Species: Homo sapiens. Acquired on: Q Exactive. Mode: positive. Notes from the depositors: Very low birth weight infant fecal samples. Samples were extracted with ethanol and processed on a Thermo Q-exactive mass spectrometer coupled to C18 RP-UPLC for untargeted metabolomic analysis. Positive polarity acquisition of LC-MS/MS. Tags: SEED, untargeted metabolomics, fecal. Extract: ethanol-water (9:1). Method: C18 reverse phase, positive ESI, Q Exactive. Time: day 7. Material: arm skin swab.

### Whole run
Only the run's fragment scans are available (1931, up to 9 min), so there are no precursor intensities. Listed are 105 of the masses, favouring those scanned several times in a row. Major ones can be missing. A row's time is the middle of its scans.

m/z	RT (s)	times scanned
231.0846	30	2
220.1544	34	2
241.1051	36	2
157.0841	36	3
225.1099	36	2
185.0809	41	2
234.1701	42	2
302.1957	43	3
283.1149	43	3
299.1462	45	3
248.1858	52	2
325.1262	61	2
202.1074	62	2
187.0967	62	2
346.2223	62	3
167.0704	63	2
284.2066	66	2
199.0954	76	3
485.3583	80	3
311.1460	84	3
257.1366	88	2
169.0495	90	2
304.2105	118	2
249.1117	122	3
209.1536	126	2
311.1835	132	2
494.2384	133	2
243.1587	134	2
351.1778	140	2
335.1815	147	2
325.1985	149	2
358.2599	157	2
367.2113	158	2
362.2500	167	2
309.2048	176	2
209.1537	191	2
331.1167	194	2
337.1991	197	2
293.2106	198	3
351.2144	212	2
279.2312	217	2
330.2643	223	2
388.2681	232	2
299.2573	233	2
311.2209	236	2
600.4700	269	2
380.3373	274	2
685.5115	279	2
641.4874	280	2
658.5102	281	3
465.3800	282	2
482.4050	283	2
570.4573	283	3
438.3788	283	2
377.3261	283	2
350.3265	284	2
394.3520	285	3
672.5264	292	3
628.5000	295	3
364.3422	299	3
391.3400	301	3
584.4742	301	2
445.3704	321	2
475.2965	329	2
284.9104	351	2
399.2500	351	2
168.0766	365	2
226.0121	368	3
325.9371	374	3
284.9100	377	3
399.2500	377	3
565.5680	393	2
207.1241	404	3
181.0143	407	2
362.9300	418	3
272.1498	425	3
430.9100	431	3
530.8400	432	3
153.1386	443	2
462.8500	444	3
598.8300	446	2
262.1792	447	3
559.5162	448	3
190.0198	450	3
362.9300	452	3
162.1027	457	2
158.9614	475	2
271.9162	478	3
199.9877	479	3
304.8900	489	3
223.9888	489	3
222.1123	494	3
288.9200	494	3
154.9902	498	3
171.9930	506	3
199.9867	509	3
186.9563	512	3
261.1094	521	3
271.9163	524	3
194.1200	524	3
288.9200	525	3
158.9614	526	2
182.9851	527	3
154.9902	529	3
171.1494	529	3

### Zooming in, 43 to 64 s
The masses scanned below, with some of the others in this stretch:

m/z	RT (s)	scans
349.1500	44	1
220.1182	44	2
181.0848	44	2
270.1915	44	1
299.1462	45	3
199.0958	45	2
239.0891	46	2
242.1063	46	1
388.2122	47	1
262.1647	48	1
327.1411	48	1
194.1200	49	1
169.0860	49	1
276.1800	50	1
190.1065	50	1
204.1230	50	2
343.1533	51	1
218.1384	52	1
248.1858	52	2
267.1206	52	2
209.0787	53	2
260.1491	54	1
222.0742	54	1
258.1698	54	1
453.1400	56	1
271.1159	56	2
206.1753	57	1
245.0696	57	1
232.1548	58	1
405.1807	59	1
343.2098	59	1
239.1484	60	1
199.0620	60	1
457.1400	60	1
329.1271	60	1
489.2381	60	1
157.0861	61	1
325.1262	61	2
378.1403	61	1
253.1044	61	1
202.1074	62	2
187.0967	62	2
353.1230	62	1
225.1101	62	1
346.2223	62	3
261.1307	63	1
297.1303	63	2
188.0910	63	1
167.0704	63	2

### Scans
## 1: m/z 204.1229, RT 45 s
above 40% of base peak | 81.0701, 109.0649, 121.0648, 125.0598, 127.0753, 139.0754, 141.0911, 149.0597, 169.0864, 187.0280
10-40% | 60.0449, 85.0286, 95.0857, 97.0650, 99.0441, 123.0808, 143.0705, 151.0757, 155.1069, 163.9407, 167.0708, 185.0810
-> Ion formula C9H18NO4+; adduct and structure open.
Peak assignments: m/z 169.0864 C9H13O3+ (H2O + NH3 lost); m/z 151.0757 C9H11O2+ (2 H2O + NH3 lost); m/z 143.0705 C7H11O3+ (C2H7NO lost); m/z 141.0911 C8H13O2+ (CH5NO2 lost); m/z 139.0754 C8H11O2+; m/z 127.0753 C7H11O2+ (C2H7NO2 lost); m/z 125.0598 C7H9O2+; m/z 123.0808 C8H11O+; m/z 121.0648 C8H9O+; m/z 109.0649 C7H9O+; m/z 99.0441 C5H7O2+; m/z 97.0650 C6H9O+; m/z 95.0857 C7H11+; m/z 85.0286 C4H5O2+; m/z 81.0701 C6H9+

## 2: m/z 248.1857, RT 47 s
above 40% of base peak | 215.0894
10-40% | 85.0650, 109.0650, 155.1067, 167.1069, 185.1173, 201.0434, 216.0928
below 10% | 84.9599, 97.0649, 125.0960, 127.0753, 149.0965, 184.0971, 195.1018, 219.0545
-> C12H26NO4+; most likely C12H22O4 as [M+NH4]+. No structure assigned.

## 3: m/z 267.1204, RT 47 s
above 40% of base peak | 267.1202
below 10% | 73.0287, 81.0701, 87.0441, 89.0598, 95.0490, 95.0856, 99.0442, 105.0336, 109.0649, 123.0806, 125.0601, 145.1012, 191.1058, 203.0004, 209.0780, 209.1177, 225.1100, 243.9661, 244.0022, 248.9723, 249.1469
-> C12H20NaO5+; most likely C12H20O5 as [M+Na]+. No structure assigned. This scan alone may not settle the call.
Peak assignments: m/z 267.1202 C12H20NaO5+ precursor; m/z 225.1100 C10H18NaO4+ (C2H2O lost); m/z 209.1177 C12H17O3+; m/z 209.0780 C9H14NaO4+ (C3H6O lost); m/z 191.1058 C12H15O2+; m/z 145.1012 C11H13+; m/z 125.0601 C7H9O2+; m/z 123.0806 C8H11O+; m/z 109.0649 C7H9O+; m/z 105.0336 C7H5O+; m/z 99.0442 C5H7O2+; m/z 95.0856 C7H11+; m/z 95.0490 C6H7O+; m/z 89.0598 C4H9O2+; m/z 87.0441 C4H7O2+; m/z 81.0701 C6H9+; m/z 73.0287 C3H5O2+

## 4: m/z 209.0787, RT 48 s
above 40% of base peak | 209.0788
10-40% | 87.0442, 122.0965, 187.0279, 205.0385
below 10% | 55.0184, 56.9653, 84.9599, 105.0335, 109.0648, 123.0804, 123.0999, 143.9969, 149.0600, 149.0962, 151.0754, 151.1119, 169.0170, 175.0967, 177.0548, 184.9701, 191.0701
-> Ion formula C9H14NaO4+; adduct and structure open. This ion alone may not settle the call.

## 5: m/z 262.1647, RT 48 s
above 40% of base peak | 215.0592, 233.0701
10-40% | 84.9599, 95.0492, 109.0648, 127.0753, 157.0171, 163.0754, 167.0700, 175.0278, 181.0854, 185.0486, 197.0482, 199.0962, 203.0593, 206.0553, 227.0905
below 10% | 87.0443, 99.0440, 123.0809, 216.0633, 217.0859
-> Comes out with scan 3, and together they fit one molecule, C12H20O5, as [M+Na]+ there and [M+NH4]+ here. That would make the ion C12H24NO5+.

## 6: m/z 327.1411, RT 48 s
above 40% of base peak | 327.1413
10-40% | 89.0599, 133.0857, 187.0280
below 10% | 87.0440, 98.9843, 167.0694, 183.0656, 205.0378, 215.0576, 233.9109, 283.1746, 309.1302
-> Precursor loses H2O to 309.1302. By mass alone: 89.0599 C4H9O2+, 87.0440 C4H7O2+. No confident formula. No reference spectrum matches.

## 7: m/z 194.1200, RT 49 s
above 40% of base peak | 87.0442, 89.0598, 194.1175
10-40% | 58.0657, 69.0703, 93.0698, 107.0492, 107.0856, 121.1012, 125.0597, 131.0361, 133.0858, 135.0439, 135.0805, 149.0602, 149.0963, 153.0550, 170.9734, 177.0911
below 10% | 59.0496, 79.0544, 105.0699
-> C11H16NO2+; most likely C11H15NO2 as [M+H]+. No structure assigned.
Peak assignments: m/z 194.1175 C11H16NO2+ precursor; m/z 177.0911 C11H13O2+ (NH3 lost); m/z 149.0963 C10H13O+ (CH3NO lost); m/z 149.0602 C9H9O2+ (C2H7N lost); m/z 135.0805 C9H11O+ (C2H5NO lost); m/z 135.0439 C8H7O2+ (C3H9N lost); m/z 125.0597 C7H9O2+ (C4H7N lost); m/z 121.1012 C9H13+ (C2H3NO2 lost); m/z 107.0856 C8H11+ (C3H5NO2 lost); m/z 107.0492 C7H7O+ (C4H9NO lost); m/z 105.0699 C8H9+ (C3H7NO2 lost); m/z 93.0698 C7H9+; m/z 87.0442 C4H7O2+; m/z 79.0544 C6H7+; m/z 69.0703 C5H9+; m/z 59.0496 C3H7O+; m/z 58.0657 C3H8N+

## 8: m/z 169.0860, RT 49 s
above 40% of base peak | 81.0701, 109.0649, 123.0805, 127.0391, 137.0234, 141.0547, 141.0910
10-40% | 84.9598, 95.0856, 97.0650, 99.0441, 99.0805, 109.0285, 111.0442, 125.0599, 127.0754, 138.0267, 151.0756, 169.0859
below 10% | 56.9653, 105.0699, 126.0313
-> C9H13O3+; most likely C9H12O3 as [M+H]+. No structure assigned.
Possible structures for C9H12O3 [M+H]+ (probability): Epoxyoxophorone, CC1(C)CC(=O)C2OC2(C)C1=O 5%; 8-oxaspiro[4.5]decane-7,9-dione, O=C1CC2(CCCC2)CC(=O)O1 5%; not listed 90%
Peak assignments: m/z 169.0859 C9H13O3+ precursor; m/z 151.0756 C9H11O2+ (H2O lost); m/z 141.0910 C8H13O2+ (CO lost); m/z 141.0547 C7H9O3+ (C2H4 lost); m/z 127.0754 C7H11O2+ (C2H2O lost); m/z 127.0391 C6H7O3+ (C3H6 lost); m/z 125.0599 C7H9O2+ (C2H4O lost); m/z 123.0805 C8H11O+ (CH2O2 lost); m/z 111.0442 C6H7O2+ (C3H6O lost); m/z 109.0649 C7H9O+ (C2H4O2 lost); m/z 109.0285 C6H5O2+ (C3H8O lost); m/z 105.0699 C8H9+ (CH2O2 + H2O lost); m/z 99.0805 C6H11O+ (C3H2O2 lost); m/z 99.0441 C5H7O2+ (C4H6O lost); m/z 97.0650 C6H9O+ (C3H4O2 lost); m/z 95.0856 C7H11+ (C2H2O3 lost); m/z 81.0701 C6H9+ (C3H4O3 lost)

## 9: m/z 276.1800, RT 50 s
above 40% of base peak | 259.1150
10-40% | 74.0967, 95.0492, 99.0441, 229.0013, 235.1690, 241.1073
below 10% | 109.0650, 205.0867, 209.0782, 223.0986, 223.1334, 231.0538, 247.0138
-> Best ion formula, uncertain: C13H26NO5+. This ion alone may not settle the call. Much of the strong signal is not assigned to this ion.

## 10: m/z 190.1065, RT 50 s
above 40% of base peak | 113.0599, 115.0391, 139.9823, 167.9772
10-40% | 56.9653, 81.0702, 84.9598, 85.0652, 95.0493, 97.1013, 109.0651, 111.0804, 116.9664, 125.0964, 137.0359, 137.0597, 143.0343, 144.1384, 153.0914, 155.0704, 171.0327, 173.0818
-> C8H16NO4+; most likely C8H12O4 as [M+NH4]+. No structure assigned.
Peak assignments: m/z 173.0818 C8H13O4+ (NH3 lost); m/z 155.0704 C8H11O3+ (H2O + NH3 lost); m/z 137.0597 C8H9O2+ (2 H2O + NH3 lost); m/z 115.0391 C5H7O3+ (C3H9NO lost); m/z 113.0599 C6H9O2+ (C2H7NO2 lost); m/z 111.0804 C7H11O+ (CH5NO3 lost); m/z 109.0651 C7H9O+; m/z 97.1013 C7H13+ (CH3NO4 lost); m/z 95.0493 C6H7O+; m/z 85.0652 C5H9O+; m/z 81.0702 C6H9+

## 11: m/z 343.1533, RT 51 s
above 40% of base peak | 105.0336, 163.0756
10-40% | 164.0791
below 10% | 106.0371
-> [M+H]+ of C20H22O5; best candidate, uncertain: Di(propylene glycol) dibenzoate, CC(COCC(C)OC(=O)c1ccccc1)OC(=O)c1ccccc1. Likely class: Benzene and substituted derivatives.
Possible structures for C20H22O5 [M+H]+ (probability): Di(propylene glycol) dibenzoate, CC(COCC(C)OC(=O)c1ccccc1)OC(=O)c1ccccc1 61%; 2-(2-benzoyloxypropoxy)propyl benzoate, CC(COC(=O)c1ccccc1)OCC(C)OC(=O)c1ccccc1 11%; 3-(3-benzoyloxypropoxy)propyl benzoate, O=C(OCCCOCCCOC(=O)c1ccccc1)c1ccccc1 10%; 2-(1-benzoyloxypropan-2-yloxy)propyl benzoate, CC(COC(=O)c1ccccc1)OC(C)COC(=O)c1ccccc1 9%; not listed 9%
Peak assignments: m/z 163.0756 C10H11O2+; m/z 105.0336 C7H5O+

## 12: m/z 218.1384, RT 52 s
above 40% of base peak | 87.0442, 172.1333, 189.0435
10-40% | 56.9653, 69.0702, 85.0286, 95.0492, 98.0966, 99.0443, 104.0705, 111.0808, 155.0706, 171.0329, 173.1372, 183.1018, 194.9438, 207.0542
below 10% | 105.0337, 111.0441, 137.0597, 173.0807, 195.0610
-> Ion formula C10H20NO4+; adduct and structure open.
Peak assignments: m/z 183.1018 C10H15O3+ (H2O + NH3 lost); m/z 173.0807 C8H13O4+ (C2H7N lost); m/z 172.1333 C9H18NO2+ (CH2O2 lost); m/z 155.0706 C8H11O3+; m/z 137.0597 C8H9O2+; m/z 111.0808 C7H11O+; m/z 111.0441 C6H7O2+; m/z 105.0337 C7H5O+; m/z 104.0705 C4H10NO2+; m/z 99.0443 C5H7O2+; m/z 98.0966 C6H12N+; m/z 95.0492 C6H7O+; m/z 87.0442 C4H7O2+; m/z 85.0286 C4H5O2+; m/z 69.0702 C5H9+

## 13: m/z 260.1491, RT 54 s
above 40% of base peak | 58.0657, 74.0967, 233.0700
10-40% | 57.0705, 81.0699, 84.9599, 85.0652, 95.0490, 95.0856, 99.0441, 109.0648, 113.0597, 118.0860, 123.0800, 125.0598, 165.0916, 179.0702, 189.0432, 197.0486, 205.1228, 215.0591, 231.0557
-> Ion formula C12H22NO5+; adduct and structure open.
Peak assignments: m/z 179.0702 C10H11O3+; m/z 165.0916 C10H13O2+; m/z 125.0598 C7H9O2+; m/z 123.0800 C8H11O+; m/z 113.0597 C6H9O2+; m/z 109.0648 C7H9O+; m/z 99.0441 C5H7O2+; m/z 95.0856 C7H11+; m/z 95.0490 C6H7O+; m/z 85.0652 C5H9O+; m/z 81.0699 C6H9+; m/z 57.0705 C4H9+

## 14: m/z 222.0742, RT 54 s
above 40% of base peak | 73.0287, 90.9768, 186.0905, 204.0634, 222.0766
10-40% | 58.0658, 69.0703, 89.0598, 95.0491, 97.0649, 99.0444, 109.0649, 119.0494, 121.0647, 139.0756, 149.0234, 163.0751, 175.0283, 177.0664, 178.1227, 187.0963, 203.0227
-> Precursor loses H2O to 204.0634. By mass alone: 99.0444 C5H7O2+, 89.0598 C4H9O2+, 73.0287 C3H5O2+, 69.0703 C5H9+, 58.0658 C3H8N+. No confident formula. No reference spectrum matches.

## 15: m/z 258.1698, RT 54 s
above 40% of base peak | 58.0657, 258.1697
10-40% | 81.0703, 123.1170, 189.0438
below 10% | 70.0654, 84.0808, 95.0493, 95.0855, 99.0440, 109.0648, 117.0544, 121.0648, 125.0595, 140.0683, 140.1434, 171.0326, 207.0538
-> Ion formula C13H24NO4+; adduct and structure open.
Possible structures for C13H23NO4 [M+H]+ (probability): 4-oxo-4-(2,2,6,6-tetramethylpiperidin-4-yl)oxybutanoic acid, CC1(C)CC(OC(=O)CCC(=O)O)CC(C)(C)N1 24%; COC(=O)CC(=O)OC1CC(C)(C)NC(C)(C)C1 4%; not listed 72%
Peak assignments: m/z 258.1697 C13H24NO4+ precursor; m/z 140.1434 C9H18N+; m/z 125.0595 C7H9O2+; m/z 123.1170 C9H15+; m/z 121.0648 C8H9O+; m/z 117.0544 C5H9O3+; m/z 109.0648 C7H9O+; m/z 99.0440 C5H7O2+; m/z 95.0855 C7H11+; m/z 95.0493 C6H7O+; m/z 84.0808 C5H10N+; m/z 81.0703 C6H9+; m/z 70.0654 C4H8N+; m/z 58.0657 C3H8N+

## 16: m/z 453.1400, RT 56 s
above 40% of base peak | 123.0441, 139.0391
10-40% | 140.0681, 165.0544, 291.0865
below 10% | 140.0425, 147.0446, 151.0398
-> C21H25O11+; most likely C21H24O11 as [M+H]+. No structure assigned. Likely class: Flavonoids.
Possible structures for C21H24O11 [M+H]+ (probability): Catechin 7-O-glucopyranoside, OCC1OC(Oc2cc(O)c3c(c2)OC(c2ccc(O)c(O)c2)C(O)C3)C(O)C(O)C1O 50%; Catechin-5-O-glucoside, OCC1OC(Oc2cc(O)cc3c2CC(O)C(c2ccc(O)c(O)c2)O3)C(O)C(O)C1O 17%; Catechin 4'-O-glucopyranoside, OCC1OC(Oc2ccc(C3Oc4cc(O)cc(O)c4CC3O)cc2O)C(O)C(O)C1O 7%; Catechin 3'-glucoside, OCC1OC(Oc2cc(C3Oc4cc(O)cc(O)c4CC3O)ccc2O)C(O)C(O)C1O 5%; not listed 21%
Peak assignments: m/z 291.0865 C15H15O6+; m/z 165.0544 C9H9O3+; m/z 151.0398 C8H7O3+; m/z 147.0446 C9H7O2+; m/z 139.0391 C7H7O3+; m/z 123.0441 C7H7O2+

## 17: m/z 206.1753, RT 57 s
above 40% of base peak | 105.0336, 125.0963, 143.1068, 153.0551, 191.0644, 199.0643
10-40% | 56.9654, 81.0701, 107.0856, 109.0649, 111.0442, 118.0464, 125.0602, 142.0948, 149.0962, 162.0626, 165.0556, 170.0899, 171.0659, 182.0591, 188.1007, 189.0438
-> C10H24NO3+; most likely C10H20O3 as [M+NH4]+. No structure assigned. Much of the strong signal is not assigned to this ion.

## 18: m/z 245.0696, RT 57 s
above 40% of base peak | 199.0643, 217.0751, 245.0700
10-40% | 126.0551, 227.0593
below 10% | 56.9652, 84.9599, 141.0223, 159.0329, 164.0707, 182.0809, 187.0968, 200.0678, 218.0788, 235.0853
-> Reads as metal adduct ion.

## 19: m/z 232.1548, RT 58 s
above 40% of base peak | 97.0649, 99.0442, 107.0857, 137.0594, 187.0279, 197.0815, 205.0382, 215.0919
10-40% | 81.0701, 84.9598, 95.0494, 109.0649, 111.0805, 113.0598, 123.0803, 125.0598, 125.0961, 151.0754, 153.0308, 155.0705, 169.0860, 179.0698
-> C11H22NO4+; most likely C11H18O4 as [M+NH4]+. No structure assigned.
Peak assignments: m/z 169.0860 C9H13O3+; m/z 155.0705 C8H11O3+; m/z 151.0754 C9H11O2+; m/z 137.0594 C8H9O2+; m/z 125.0961 C8H13O+; m/z 125.0598 C7H9O2+; m/z 123.0803 C8H11O+; m/z 113.0598 C6H9O2+; m/z 111.0805 C7H11O+; m/z 109.0649 C7H9O+; m/z 107.0857 C8H11+; m/z 99.0442 C5H7O2+; m/z 97.0649 C6H9O+; m/z 95.0494 C6H7O+; m/z 81.0701 C6H9+

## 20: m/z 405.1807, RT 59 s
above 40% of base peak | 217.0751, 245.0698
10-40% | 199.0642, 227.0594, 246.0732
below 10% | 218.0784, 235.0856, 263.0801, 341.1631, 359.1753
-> Tentative formulas, best first: C16H29N4O6S+, score 0.21. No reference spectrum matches.

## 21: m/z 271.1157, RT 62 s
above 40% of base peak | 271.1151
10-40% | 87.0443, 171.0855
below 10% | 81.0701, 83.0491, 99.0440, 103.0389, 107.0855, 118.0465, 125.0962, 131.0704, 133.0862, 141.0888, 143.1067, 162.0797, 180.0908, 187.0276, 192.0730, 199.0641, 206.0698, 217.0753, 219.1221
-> Best ion formula, uncertain: C11H20NaO6+.
Peak assignments: m/z 271.1151 C11H20NaO6+ precursor; m/z 219.1221 C10H19O5+ (CHNaO lost); m/z 143.1067 C8H15O2+; m/z 141.0888 C6H14NaO2+; m/z 133.0862 C6H13O3+; m/z 131.0704 C6H11O3+; m/z 125.0962 C8H13O+; m/z 107.0855 C8H11+; m/z 103.0389 C4H7O3+; m/z 99.0440 C5H7O2+; m/z 87.0443 C4H7O2+; m/z 83.0491 C5H7O+; m/z 81.0701 C6H9+

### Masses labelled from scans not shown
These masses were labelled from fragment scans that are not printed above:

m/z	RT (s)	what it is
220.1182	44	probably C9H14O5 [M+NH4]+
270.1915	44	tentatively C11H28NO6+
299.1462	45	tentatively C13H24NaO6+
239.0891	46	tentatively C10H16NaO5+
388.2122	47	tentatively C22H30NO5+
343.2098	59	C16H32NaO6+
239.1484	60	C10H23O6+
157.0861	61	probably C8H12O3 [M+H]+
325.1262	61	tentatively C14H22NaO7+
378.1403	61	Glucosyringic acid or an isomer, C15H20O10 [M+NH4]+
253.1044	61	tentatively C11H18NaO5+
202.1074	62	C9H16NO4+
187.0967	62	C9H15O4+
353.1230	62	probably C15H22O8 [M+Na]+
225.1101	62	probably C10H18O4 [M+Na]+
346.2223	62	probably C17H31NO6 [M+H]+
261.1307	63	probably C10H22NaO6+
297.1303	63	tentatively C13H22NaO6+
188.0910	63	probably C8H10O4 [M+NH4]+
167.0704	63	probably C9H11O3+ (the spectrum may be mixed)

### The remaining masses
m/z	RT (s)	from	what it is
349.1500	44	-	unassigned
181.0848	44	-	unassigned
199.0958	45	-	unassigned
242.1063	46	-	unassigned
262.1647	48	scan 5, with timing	probably [M+NH4]+ of the molecule that gives 267.1206 (C12H20O5)
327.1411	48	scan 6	unassigned
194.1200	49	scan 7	probably C11H15NO2 [M+H]+
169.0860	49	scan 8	probably C9H12O3 [M+H]+
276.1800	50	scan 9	tentatively C13H26NO5+ (the spectrum may be mixed)
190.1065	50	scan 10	probably C8H12O4 [M+NH4]+
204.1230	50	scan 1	C9H18NO4+
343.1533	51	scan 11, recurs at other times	tentatively Di(propylene glycol) dibenzoate, C20H22O5 [M+H]+, usually a lab contaminant (perhaps background, or a peak's tail)
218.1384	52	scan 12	C10H20NO4+
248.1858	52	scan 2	probably C12H22O4 [M+NH4]+
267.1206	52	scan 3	probably C12H20O5 [M+Na]+
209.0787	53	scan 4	probably C9H14NaO4+
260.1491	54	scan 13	C12H22NO5+
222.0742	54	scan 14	unassigned
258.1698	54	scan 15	C13H24NO4+
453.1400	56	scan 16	probably C21H24O11 [M+H]+
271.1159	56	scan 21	tentatively C11H20NaO6+
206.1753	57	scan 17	probably C10H20O3 [M+NH4]+ (the spectrum may be mixed)
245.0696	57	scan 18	probably a metal adduct ion
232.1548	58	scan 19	probably C11H18O4 [M+NH4]+
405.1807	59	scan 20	unassigned
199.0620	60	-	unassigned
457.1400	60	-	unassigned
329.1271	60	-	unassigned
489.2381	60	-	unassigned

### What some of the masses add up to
- At 52 s, 2 masses probably come from one molecule, C12H20O5: 267.1206 [M+Na]+ and 262.1647 [M+NH4]+.